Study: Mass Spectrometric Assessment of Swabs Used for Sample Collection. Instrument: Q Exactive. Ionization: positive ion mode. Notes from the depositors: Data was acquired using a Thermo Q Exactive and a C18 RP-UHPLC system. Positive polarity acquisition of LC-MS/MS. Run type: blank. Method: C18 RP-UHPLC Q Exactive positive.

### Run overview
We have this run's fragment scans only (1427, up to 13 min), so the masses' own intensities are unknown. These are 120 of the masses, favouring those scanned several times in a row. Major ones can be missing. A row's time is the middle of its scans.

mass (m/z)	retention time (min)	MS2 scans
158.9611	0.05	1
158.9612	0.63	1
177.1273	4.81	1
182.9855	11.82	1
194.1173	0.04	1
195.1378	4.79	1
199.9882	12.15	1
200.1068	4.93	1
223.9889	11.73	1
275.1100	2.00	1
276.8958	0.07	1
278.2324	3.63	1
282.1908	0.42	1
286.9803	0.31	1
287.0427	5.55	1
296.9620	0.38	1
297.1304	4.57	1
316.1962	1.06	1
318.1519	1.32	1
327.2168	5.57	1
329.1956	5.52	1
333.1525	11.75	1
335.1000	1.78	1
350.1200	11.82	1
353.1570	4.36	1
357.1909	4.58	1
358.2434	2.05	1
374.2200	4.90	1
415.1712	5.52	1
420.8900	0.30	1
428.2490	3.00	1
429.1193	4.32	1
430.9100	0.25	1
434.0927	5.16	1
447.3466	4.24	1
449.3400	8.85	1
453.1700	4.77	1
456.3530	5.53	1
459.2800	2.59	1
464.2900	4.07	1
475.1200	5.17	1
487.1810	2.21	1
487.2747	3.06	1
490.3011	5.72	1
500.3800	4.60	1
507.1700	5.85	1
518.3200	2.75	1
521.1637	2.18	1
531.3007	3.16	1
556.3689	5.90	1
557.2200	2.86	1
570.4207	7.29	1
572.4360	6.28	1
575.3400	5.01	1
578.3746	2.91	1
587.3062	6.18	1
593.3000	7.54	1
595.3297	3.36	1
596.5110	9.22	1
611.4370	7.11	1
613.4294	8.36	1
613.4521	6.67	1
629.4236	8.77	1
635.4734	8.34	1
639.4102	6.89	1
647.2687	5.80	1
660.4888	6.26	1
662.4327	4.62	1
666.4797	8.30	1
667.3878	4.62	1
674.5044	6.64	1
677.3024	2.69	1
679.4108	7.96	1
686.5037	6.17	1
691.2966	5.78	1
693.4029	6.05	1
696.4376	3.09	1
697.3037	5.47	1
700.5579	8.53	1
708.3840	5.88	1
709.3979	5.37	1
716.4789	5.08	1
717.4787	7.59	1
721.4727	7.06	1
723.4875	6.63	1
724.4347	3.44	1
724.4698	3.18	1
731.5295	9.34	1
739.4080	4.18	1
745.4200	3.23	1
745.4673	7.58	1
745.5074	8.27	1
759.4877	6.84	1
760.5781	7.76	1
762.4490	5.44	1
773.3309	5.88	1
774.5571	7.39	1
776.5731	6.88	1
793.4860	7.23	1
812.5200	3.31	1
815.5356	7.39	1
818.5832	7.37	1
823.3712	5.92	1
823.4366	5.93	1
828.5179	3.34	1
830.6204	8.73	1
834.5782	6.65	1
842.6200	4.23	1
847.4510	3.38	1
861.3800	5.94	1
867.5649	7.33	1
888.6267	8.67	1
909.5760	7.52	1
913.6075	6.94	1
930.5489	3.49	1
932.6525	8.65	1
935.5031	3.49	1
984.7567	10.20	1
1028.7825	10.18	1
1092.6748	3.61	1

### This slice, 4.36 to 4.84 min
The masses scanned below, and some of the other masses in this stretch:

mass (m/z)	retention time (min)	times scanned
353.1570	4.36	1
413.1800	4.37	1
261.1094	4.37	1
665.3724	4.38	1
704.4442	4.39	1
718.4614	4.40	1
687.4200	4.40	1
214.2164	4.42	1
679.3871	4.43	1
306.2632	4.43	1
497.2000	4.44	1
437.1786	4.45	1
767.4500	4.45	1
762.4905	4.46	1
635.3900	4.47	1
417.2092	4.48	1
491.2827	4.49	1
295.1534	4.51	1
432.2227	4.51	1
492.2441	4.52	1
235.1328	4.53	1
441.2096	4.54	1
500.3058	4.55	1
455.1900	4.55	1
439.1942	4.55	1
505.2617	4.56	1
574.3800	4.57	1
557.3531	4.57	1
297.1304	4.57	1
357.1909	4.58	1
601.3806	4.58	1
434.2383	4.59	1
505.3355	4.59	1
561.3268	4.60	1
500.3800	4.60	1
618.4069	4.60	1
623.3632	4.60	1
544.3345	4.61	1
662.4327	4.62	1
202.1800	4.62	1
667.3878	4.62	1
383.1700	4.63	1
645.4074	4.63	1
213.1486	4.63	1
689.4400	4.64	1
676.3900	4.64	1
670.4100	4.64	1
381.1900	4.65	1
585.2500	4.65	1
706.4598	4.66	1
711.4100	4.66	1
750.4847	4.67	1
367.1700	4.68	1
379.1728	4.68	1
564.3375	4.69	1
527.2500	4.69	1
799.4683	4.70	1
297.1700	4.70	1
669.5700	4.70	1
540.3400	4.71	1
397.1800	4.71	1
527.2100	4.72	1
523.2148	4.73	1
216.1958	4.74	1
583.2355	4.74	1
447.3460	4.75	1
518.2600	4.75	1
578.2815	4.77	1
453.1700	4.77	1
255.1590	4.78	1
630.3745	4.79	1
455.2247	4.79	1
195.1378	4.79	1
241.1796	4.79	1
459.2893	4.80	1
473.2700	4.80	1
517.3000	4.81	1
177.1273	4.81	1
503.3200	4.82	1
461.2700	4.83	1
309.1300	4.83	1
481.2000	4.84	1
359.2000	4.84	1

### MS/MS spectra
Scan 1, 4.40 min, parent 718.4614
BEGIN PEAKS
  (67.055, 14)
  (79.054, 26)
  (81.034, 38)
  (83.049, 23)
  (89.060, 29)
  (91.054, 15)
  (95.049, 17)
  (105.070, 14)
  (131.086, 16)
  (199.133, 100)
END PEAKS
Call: Fragments with one fitting formula: 131.086 C10H11+, 105.070 C8H9+, 91.054 C7H7+, 89.060 C4H9O2+, 79.054 C6H7+. Often a marker: 91.054 (benzyl or tropylium), 89.060 (polyethylene glycol unit); isomers are possible. Formula candidates: C37H69NO10P+ 0.12.

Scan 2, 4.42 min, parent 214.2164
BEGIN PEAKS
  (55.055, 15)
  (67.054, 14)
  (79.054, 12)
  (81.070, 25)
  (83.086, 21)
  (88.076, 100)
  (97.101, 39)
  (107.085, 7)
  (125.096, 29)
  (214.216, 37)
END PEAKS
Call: The ion is C13H28NO+.

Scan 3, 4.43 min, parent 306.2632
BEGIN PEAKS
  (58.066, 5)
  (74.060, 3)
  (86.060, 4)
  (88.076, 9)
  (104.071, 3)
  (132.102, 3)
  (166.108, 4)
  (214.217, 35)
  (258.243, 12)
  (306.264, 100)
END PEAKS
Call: Tentative composition C16H36NO4+.
Structure candidates for C16H35NO4 [M+H]+, most likely first:
3-[decyl(2,3-dihydroxypropyl)amino]propane-1,2-diol, CCCCCCCCCCN(CC(O)CO)CC(O)CO (9%)
CCCCCCCCCC[N+]([O-])(CCO)CCOCCO (in silico) (6%)
none of these (85%)

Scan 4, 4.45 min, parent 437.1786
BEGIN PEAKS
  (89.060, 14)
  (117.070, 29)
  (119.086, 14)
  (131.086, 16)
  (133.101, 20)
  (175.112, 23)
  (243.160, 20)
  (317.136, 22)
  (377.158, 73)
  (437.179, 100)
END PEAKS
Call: C20H30NaO9+; most likely C20H30O9 as [M+Na]+. No structure assigned.

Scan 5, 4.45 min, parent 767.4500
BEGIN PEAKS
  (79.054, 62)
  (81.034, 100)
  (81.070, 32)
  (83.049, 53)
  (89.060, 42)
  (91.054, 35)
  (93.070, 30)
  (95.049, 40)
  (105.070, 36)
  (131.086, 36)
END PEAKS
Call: Fragments with one fitting formula: 131.086 C10H11+, 105.070 C8H9+, 91.054 C7H7+, 89.060 C4H9O2+, 79.054 C6H7+. Often a marker: 91.054 (benzyl or tropylium), 89.060 (polyethylene glycol unit); isomers are possible.

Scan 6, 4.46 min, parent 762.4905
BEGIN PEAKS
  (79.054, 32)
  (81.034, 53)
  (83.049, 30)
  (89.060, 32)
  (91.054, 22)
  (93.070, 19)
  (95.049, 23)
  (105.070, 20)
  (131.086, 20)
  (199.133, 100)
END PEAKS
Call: Fragments with one fitting formula: 131.086 C10H11+, 105.070 C8H9+, 91.054 C7H7+, 89.060 C4H9O2+, 79.054 C6H7+. Often a marker: 91.054 (benzyl or tropylium), 89.060 (polyethylene glycol unit); isomers are possible.

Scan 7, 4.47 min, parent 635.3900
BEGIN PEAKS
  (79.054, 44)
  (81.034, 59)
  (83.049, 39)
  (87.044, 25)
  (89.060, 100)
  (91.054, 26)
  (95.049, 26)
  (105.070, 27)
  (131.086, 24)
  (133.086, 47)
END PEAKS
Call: Fragments with one fitting formula: 105.070 C8H9+, 91.054 C7H7+, 89.060 C4H9O2+, 87.044 C4H7O2+, 79.054 C6H7+. Often a marker: 91.054 (benzyl or tropylium), 89.060 (polyethylene glycol unit); isomers are possible.

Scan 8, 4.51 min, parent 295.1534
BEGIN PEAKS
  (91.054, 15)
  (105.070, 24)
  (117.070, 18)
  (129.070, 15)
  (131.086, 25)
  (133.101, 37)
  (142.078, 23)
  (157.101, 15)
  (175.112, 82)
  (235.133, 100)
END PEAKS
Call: C16H23O5+; most likely C16H22O5 as [M+H]+. No structure assigned.

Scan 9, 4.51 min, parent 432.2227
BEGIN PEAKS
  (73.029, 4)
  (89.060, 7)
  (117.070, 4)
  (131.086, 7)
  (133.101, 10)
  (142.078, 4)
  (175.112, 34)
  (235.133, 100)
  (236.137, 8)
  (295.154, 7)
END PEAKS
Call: Comes out with scan 4, and the two masses fit one molecule, C20H30O9, as [M+Na]+ there and [M+NH4]+ here. The ion is then C20H34NO9+.

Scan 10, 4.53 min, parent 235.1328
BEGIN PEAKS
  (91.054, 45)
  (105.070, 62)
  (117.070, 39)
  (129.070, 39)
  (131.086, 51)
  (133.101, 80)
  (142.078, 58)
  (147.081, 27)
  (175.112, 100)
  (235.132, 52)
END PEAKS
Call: The ion is C14H19O3+.

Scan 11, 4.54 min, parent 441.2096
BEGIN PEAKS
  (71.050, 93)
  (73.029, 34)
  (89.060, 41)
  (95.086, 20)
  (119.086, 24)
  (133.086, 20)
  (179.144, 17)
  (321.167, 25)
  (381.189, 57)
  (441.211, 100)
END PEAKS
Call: C20H34NaO9+; most likely C20H34O9 as [M+Na]+. No structure assigned.

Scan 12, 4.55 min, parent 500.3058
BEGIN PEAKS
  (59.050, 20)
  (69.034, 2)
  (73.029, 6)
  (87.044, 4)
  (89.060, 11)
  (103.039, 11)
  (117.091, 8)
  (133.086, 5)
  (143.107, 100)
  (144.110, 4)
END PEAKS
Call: [M+NH4]+ of C22H42O11; best candidate, uncertain: CCCCCC(=O)OCCOCCOCCOCCOCCOCCOCCOCC(=O)O. Likely class: Carboxylic acids and derivatives.
Structure candidates for C22H42O11 [M+NH4]+, most likely first:
CCCCCC(=O)OCCOCCOCCOCCOCCOCCOCCOCC(=O)O (52%)
none of these (48%)

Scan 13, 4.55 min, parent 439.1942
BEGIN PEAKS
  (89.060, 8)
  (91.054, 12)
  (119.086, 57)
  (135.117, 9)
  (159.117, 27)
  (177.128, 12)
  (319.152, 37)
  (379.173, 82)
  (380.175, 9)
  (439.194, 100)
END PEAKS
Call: C20H32NaO9+; most likely C20H32O9 as [M+Na]+. No structure assigned. Likely class: Carboxylic acids and derivatives.

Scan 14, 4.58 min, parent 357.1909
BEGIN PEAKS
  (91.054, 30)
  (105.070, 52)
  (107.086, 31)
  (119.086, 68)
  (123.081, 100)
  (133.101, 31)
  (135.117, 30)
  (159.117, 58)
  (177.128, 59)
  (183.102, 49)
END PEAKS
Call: The ion is C18H29O7+.

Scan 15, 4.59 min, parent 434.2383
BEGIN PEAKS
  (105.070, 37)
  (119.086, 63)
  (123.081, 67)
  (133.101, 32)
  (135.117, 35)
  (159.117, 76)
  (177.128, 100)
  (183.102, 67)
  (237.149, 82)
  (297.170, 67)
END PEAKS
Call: Elutes with scan 13, and together they fit one molecule, C20H32O9, as [M+Na]+ there and [M+NH4]+ here. The ion is then C20H36NO9+.

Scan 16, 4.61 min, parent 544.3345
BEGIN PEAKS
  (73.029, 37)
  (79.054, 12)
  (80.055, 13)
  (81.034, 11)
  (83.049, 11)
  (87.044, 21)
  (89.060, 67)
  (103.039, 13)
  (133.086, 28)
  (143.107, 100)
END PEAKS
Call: [M+NH4]+ of C24H46O12; a weak lead is CCCCCC(=O)OCCOCCOCCOCCOCCOCCOCCOCCOCC(=O)O or something close to it. Likely class: Carboxylic acids and derivatives.
Structure candidates for C24H46O12 [M+NH4]+, most likely first:
CCCCCC(=O)OCCOCCOCCOCCOCCOCCOCCOCCOCC(=O)O (36%)
none of these (64%)

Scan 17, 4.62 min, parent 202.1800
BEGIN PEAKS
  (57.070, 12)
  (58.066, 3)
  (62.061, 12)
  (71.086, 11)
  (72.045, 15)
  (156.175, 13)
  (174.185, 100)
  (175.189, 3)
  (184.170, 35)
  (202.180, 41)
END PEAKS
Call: C11H24NO2+; most likely C11H23NO2 as [M+H]+. No structure assigned. Likely class: Carboxylic acids and derivatives.
Structure candidates for C11H23NO2 [M+H]+, most likely first:
CCCCCCCCN(C=O)CCO (in silico) (19%)
none of these (81%)

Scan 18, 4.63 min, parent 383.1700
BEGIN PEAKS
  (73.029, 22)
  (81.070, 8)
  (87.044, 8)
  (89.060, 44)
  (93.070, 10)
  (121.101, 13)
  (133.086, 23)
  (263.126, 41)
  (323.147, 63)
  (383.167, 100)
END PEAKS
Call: C17H28NaO8+; most likely C17H28O8 as [M+Na]+. No structure assigned.

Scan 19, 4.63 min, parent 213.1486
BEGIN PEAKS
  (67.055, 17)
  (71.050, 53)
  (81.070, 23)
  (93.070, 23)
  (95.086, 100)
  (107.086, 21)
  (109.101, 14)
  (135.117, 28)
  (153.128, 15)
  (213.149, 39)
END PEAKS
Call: The ion is C12H21O3+.

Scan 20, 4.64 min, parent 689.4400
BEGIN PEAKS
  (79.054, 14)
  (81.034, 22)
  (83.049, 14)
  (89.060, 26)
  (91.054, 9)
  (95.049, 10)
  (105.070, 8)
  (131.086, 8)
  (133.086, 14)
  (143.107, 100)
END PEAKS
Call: Fragments with one fitting formula: 131.086 C10H11+, 105.070 C8H9+, 91.054 C7H7+, 89.060 C4H9O2+, 79.054 C6H7+. Often a marker: 89.060 (polyethylene glycol unit); isomers are possible.

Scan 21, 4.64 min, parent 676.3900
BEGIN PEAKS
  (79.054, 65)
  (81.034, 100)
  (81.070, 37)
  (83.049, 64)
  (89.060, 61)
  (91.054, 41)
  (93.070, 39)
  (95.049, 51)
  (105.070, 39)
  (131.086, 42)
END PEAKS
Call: Fragments with one fitting formula: 131.086 C10H11+, 105.070 C8H9+, 91.054 C7H7+, 89.060 C4H9O2+, 79.054 C6H7+. Often a marker: 91.054 (benzyl or tropylium), 89.060 (polyethylene glycol unit); isomers are possible. Formula candidates: C33H58NO13+ 0.17.

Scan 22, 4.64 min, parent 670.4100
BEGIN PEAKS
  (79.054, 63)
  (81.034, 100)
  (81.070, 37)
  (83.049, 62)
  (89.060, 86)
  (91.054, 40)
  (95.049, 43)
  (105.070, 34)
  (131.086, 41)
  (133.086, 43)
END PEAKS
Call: Fragments with one fitting formula: 131.086 C10H11+, 91.054 C7H7+, 89.060 C4H9O2+, 81.070 C6H9+, 79.054 C6H7+. Often a marker: 91.054 (benzyl or tropylium), 89.060 (polyethylene glycol unit); isomers are possible. Formula candidates: C35H61NO9P+ 0.13.

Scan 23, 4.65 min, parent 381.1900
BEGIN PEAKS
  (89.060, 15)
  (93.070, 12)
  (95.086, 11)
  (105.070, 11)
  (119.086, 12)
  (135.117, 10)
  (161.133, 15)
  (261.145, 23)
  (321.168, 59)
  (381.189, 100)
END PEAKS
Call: C18H30NaO7+; most likely C18H30O7 as [M+Na]+. No structure assigned.

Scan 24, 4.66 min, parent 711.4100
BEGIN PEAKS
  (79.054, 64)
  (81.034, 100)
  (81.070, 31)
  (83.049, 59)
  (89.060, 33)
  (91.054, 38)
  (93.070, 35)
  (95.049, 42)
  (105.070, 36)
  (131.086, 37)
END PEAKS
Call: C32H64NaO15+; most likely C32H64O15 as [M+Na]+. No structure assigned. Another ion of the same compound would help confirm this.

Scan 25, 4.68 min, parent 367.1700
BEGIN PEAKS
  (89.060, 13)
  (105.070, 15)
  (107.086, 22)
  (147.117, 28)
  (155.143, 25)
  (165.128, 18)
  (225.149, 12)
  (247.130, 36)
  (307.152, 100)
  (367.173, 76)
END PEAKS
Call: C17H28NaO7+; most likely C17H28O7 as [M+Na]+. No structure assigned. Likely class: Carboxylic acids and derivatives.

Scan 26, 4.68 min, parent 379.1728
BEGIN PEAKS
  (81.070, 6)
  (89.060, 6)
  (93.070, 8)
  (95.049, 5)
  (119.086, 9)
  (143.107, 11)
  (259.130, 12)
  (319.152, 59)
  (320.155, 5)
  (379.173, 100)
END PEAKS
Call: C18H28NaO7+; most likely C18H28O7 as [M+Na]+. No structure assigned.

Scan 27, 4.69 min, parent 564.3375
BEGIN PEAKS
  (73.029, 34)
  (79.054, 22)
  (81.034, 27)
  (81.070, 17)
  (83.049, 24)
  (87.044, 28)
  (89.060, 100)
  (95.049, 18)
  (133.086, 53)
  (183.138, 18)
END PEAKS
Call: Tentative composition C27H50NO11+.

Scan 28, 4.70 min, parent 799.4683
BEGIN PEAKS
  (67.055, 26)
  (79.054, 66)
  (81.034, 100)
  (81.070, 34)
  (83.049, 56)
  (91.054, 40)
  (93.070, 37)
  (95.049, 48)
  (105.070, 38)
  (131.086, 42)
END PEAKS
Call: Fragments with one fitting formula: 131.086 C10H11+, 105.070 C8H9+, 93.070 C7H9+, 91.054 C7H7+, 79.054 C6H7+. Often a marker: 91.054 (benzyl or tropylium); isomers are possible.

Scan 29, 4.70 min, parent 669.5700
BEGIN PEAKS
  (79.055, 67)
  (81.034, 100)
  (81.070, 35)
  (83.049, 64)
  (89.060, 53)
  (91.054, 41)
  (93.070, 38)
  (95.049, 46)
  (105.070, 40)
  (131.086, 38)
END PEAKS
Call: Fragments with one fitting formula: 105.070 C8H9+, 93.070 C7H9+, 91.054 C7H7+, 89.060 C4H9O2+, 79.055 C6H7+. Often a marker: 91.054 (benzyl or tropylium), 89.060 (polyethylene glycol unit); isomers are possible.

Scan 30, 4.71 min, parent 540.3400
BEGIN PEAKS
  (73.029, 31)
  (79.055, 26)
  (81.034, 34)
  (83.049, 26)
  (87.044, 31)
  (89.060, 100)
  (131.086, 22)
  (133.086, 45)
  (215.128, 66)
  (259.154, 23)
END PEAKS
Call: Fragments with one fitting formula: 131.086 C10H11+, 89.060 C4H9O2+, 87.044 C4H7O2+, 79.055 C6H7+, 73.029 C3H5O2+. Often a marker: 89.060 (polyethylene glycol unit); isomers are possible. Formula candidates: C25H50NO11+ 0.20.

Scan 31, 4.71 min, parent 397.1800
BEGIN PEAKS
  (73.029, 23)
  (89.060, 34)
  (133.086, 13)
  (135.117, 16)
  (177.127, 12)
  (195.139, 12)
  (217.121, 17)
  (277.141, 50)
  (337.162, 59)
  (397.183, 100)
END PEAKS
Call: C18H30NaO8+; most likely C18H30O8 as [M+Na]+. No structure assigned. Likely class: Carboxylic acids and derivatives.

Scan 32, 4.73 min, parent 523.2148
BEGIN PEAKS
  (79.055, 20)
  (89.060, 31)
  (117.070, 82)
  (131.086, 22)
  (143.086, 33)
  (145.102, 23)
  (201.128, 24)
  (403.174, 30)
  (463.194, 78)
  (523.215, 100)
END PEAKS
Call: C24H36NaO11+; most likely C24H36O11 as [M+Na]+. No structure assigned.

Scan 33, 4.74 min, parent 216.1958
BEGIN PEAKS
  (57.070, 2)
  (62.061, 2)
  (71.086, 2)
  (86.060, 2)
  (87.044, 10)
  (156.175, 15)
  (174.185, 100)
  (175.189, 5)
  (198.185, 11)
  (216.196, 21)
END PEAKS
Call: The ion is C12H26NO2+. Likely class: Carboxylic acids and derivatives.

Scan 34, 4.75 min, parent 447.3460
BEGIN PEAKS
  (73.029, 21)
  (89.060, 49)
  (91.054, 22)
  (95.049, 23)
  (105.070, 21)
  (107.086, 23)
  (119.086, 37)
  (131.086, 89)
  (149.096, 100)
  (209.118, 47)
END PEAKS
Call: The ion is C28H47O4+.

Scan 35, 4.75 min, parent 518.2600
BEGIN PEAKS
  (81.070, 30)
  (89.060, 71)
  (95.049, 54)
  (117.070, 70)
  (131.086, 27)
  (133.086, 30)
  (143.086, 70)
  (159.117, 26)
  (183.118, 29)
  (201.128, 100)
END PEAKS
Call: Appears at about the same time as scan 32, and the two masses fit one molecule, C24H36O11, as [M+Na]+ there and [M+NH4]+ here. The ion is then C24H40NO11+.

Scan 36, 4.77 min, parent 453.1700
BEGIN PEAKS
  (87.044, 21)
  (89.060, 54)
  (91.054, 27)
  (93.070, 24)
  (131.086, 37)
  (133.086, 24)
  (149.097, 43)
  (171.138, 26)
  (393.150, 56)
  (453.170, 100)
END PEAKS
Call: Precursor loses C2H4O2 to 393.150. C20H30NaO10+; most likely C20H30O10 as [M+Na]+. No structure assigned. Likely class: Carboxylic acids and derivatives.
Structure candidates for C20H30O10 [M+Na]+, most likely first:
CC(=O)OC(C)CC(CC(CC1CC(OC(C)=O)CC(=O)O1)OC(C)=O)OC(C)=O (24%)
CC(=O)OCC1C(COC(C)=O)C(COC(C)=O)C(COC(C)=O)C1COC(C)=O (8%)
none of these (68%)

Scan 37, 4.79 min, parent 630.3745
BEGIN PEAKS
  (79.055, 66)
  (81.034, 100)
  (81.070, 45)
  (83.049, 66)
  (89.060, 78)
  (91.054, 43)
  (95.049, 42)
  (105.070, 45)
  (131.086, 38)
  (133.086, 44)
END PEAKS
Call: Fragments with one fitting formula: 105.070 C8H9+, 91.054 C7H7+, 89.060 C4H9O2+, 81.070 C6H9+, 79.055 C6H7+. Often a marker: 91.054 (benzyl or tropylium), 89.060 (polyethylene glycol unit); isomers are possible. Formula candidates: C32H57NO9P+ 0.15.

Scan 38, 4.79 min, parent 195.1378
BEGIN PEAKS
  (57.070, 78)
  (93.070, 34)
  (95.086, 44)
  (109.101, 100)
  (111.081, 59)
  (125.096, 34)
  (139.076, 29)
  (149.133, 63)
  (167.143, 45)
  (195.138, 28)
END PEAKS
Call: The ion is C12H19O2+.

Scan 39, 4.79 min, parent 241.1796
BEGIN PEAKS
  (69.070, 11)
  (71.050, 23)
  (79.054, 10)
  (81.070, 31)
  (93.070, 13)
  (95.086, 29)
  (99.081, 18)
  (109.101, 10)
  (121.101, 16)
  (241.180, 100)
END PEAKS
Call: Level 3: related to the [M+H-H2O]+ ion of 12-Hydroxy lauric acid, O=C(O)CCCCCCCCCCCO, with +C2H2O (+42.0106 Da). That gives C14H25O3+. The link is tentative.

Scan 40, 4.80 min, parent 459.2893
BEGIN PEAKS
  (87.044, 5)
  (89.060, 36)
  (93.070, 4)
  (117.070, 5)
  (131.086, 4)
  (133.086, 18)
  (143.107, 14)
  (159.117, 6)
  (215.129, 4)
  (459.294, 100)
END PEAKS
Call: Fragments with one fitting formula: 159.117 C12H15+, 131.086 C10H11+, 117.070 C9H9+, 89.060 C4H9O2+, 87.044 C4H7O2+. Often a marker: 89.060 (polyethylene glycol unit); isomers are possible. Formula candidates: C23H43N2O5S+ 0.11.

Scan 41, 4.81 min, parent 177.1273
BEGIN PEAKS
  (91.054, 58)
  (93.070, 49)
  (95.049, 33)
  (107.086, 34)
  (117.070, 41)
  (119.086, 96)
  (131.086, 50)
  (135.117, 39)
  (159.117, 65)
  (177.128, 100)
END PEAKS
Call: The ion is C12H17O+.

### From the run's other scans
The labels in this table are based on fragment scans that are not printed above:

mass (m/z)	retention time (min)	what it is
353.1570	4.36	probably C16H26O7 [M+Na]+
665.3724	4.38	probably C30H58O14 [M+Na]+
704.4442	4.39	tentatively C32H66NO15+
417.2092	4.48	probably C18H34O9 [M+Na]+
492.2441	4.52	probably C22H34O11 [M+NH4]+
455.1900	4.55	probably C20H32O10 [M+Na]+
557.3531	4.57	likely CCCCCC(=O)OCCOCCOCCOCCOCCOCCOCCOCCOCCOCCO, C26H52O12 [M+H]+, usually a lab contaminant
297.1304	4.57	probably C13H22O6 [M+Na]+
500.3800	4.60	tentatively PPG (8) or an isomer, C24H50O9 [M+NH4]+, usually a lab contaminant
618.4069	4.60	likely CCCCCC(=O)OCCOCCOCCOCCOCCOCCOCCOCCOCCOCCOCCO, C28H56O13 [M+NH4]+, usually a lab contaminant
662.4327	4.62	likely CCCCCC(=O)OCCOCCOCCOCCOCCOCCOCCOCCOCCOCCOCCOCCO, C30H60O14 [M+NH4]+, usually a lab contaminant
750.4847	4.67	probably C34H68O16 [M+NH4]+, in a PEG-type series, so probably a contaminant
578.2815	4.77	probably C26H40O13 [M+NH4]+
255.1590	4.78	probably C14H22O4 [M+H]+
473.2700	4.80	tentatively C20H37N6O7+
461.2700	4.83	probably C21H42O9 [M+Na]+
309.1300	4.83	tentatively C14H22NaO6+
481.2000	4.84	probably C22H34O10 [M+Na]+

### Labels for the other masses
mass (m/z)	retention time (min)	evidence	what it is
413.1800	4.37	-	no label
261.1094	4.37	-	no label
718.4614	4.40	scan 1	no label
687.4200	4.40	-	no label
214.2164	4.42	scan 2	C13H28NO+
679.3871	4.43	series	probably a PEG-type polymer or detergent, one of a series with steps of C2H4O
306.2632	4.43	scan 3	tentatively C16H36NO4+
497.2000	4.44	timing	probably [M+Na]+ of the molecule that gives 492.2441 (C22H34O11)
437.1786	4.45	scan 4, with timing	probably [M+Na]+ of the molecule that gives 432.2227 (C20H30O9)
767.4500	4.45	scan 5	no label
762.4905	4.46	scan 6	no label
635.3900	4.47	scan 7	no label
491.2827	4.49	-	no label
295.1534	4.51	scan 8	probably C16H22O5 [M+H]+
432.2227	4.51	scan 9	probably C20H30O9 [M+NH4]+
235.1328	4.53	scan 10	C14H19O3+
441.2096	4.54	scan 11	probably C20H34O9 [M+Na]+
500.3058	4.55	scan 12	tentatively CCCCCC(=O)OCCOCCOCCOCCOCCOCCOCCOCC(=O)O, C22H42O11 [M+NH4]+, usually a lab contaminant
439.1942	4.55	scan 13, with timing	probably [M+Na]+ of the molecule that gives 434.2383 (C20H32O9)
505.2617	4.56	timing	probably [M+Na]+ of the molecule that gives 500.3058 (tentatively CCCCCC(=O)OCCOCCOCCOCCOCCOCCOCCOCC(=O)O), usually a lab contaminant
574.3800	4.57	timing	probably [M+NH4]+ of the molecule that gives 557.3531 (likely CCCCCC(=O)OCCOCCOCCOCCOCCOCCOCCOCCOCCOCCO), usually a lab contaminant
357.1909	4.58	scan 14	C18H29O7+
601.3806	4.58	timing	probably [M+H]+ of the molecule that gives 618.4069 (likely CCCCCC(=O)OCCOCCOCCOCCOCCOCCOCCOCCOCCOCCOCCO), usually a lab contaminant
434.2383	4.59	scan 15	probably C20H32O9 [M+NH4]+
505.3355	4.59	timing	probably [M+Na]+ of the molecule that gives 500.3800 (tentatively PPG (8) or an isomer), usually a lab contaminant
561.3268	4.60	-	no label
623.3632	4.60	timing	probably [M+Na]+ of the molecule that gives 618.4069 (likely CCCCCC(=O)OCCOCCOCCOCCOCCOCCOCCOCCOCCOCCOCCO), usually a lab contaminant
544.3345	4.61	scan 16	tentatively CCCCCC(=O)OCCOCCOCCOCCOCCOCCOCCOCCOCC(=O)O or an isomer, C24H46O12 [M+NH4]+, usually a lab contaminant
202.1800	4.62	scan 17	probably C11H23NO2 [M+H]+
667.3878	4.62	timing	probably [M+Na]+ of the molecule that gives 662.4327 (C30H60O14), usually a lab contaminant
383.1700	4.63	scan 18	probably C17H28O8 [M+Na]+
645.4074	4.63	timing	probably [M+H]+ of the molecule that gives 662.4327 (C30H60O14), usually a lab contaminant
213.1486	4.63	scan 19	C12H21O3+
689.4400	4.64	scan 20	no label
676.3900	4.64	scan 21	no label
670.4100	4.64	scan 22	no label
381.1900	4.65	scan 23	probably C18H30O7 [M+Na]+
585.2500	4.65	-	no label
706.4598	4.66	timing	probably [M+NH4]+ of the molecule that gives 711.4100 (C32H64O15)
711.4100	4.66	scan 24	probably C32H64O15 [M+Na]+
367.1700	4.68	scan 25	probably C17H28O7 [M+Na]+
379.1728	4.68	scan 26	probably C18H28O7 [M+Na]+
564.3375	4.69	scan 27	tentatively C27H50NO11+
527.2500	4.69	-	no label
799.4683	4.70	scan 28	no label
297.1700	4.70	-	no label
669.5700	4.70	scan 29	no label
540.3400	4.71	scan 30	no label
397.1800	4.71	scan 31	probably C18H30O8 [M+Na]+
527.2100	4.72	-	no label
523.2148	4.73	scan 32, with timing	probably [M+Na]+ of the molecule that gives 518.2600 (C24H36O11)
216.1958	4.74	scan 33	C12H26NO2+
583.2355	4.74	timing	probably [M+Na]+ of the molecule that gives 578.2815 (C26H40O13)
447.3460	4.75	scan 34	C28H47O4+
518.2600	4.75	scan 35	probably C24H36O11 [M+NH4]+
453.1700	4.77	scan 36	probably C20H30O10 [M+Na]+
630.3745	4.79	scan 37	no label
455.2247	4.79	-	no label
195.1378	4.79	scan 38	C12H19O2+
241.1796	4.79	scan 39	C14H25O3+
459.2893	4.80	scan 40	no label
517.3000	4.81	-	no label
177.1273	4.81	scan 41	C12H17O+
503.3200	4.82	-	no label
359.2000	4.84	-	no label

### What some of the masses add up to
- At 4.51 min, 2 masses probably come from one molecule, C20H30O9: 432.2227 [M+NH4]+ and 437.1786 [M+Na]+.
- At 4.52 min, 2 masses probably come from one molecule, C22H34O11: 492.2441 [M+NH4]+ and 497.2000 [M+Na]+.
- At 4.55 min, 2 masses probably come from one molecule, tentatively CCCCCC(=O)OCCOCCOCCOCCOCCOCCOCCOCC(=O)O (C22H42O11), usually a lab contaminant: 500.3058 [M+NH4]+ and 505.2617 [M+Na]+.
- At 4.57 min, 2 masses probably come from one molecule, likely CCCCCC(=O)OCCOCCOCCOCCOCCOCCOCCOCCOCCOCCO (C26H52O12), usually a lab contaminant: 557.3531 [M+H]+ and 574.3800 [M+NH4]+.
- At 4.59 min, 2 masses probably come from one molecule, C20H32O9: 434.2383 [M+NH4]+ and 439.1942 [M+Na]+.
- At 4.60 min, 2 masses probably come from one molecule, tentatively PPG (8) or an isomer (C24H50O9), usually a lab contaminant: 500.3800 [M+NH4]+ and 505.3355 [M+Na]+.
- At 4.60 min, 3 masses probably come from one molecule, likely CCCCCC(=O)OCCOCCOCCOCCOCCOCCOCCOCCOCCOCCOCCO (C28H56O13), usually a lab contaminant: 618.4069 [M+NH4]+, 601.3806 [M+H]+ and 623.3632 [M+Na]+.
- At 4.62 min, 3 masses probably come from one molecule, likely CCCCCC(=O)OCCOCCOCCOCCOCCOCCOCCOCCOCCOCCOCCOCCO (C30H60O14), usually a lab contaminant: 662.4327 [M+NH4]+, 645.4074 [M+H]+ and 667.3878 [M+Na]+.
- At 4.66 min, 2 masses probably come from one molecule, C32H64O15: 711.4100 [M+Na]+ and 706.4598 [M+NH4]+.
- At 4.75 min, 2 masses probably come from one molecule, C24H36O11: 518.2600 [M+NH4]+ and 523.2148 [M+Na]+.
- At 4.77 min, 2 masses probably come from one molecule, C26H40O13: 578.2815 [M+NH4]+ and 583.2355 [M+Na]+.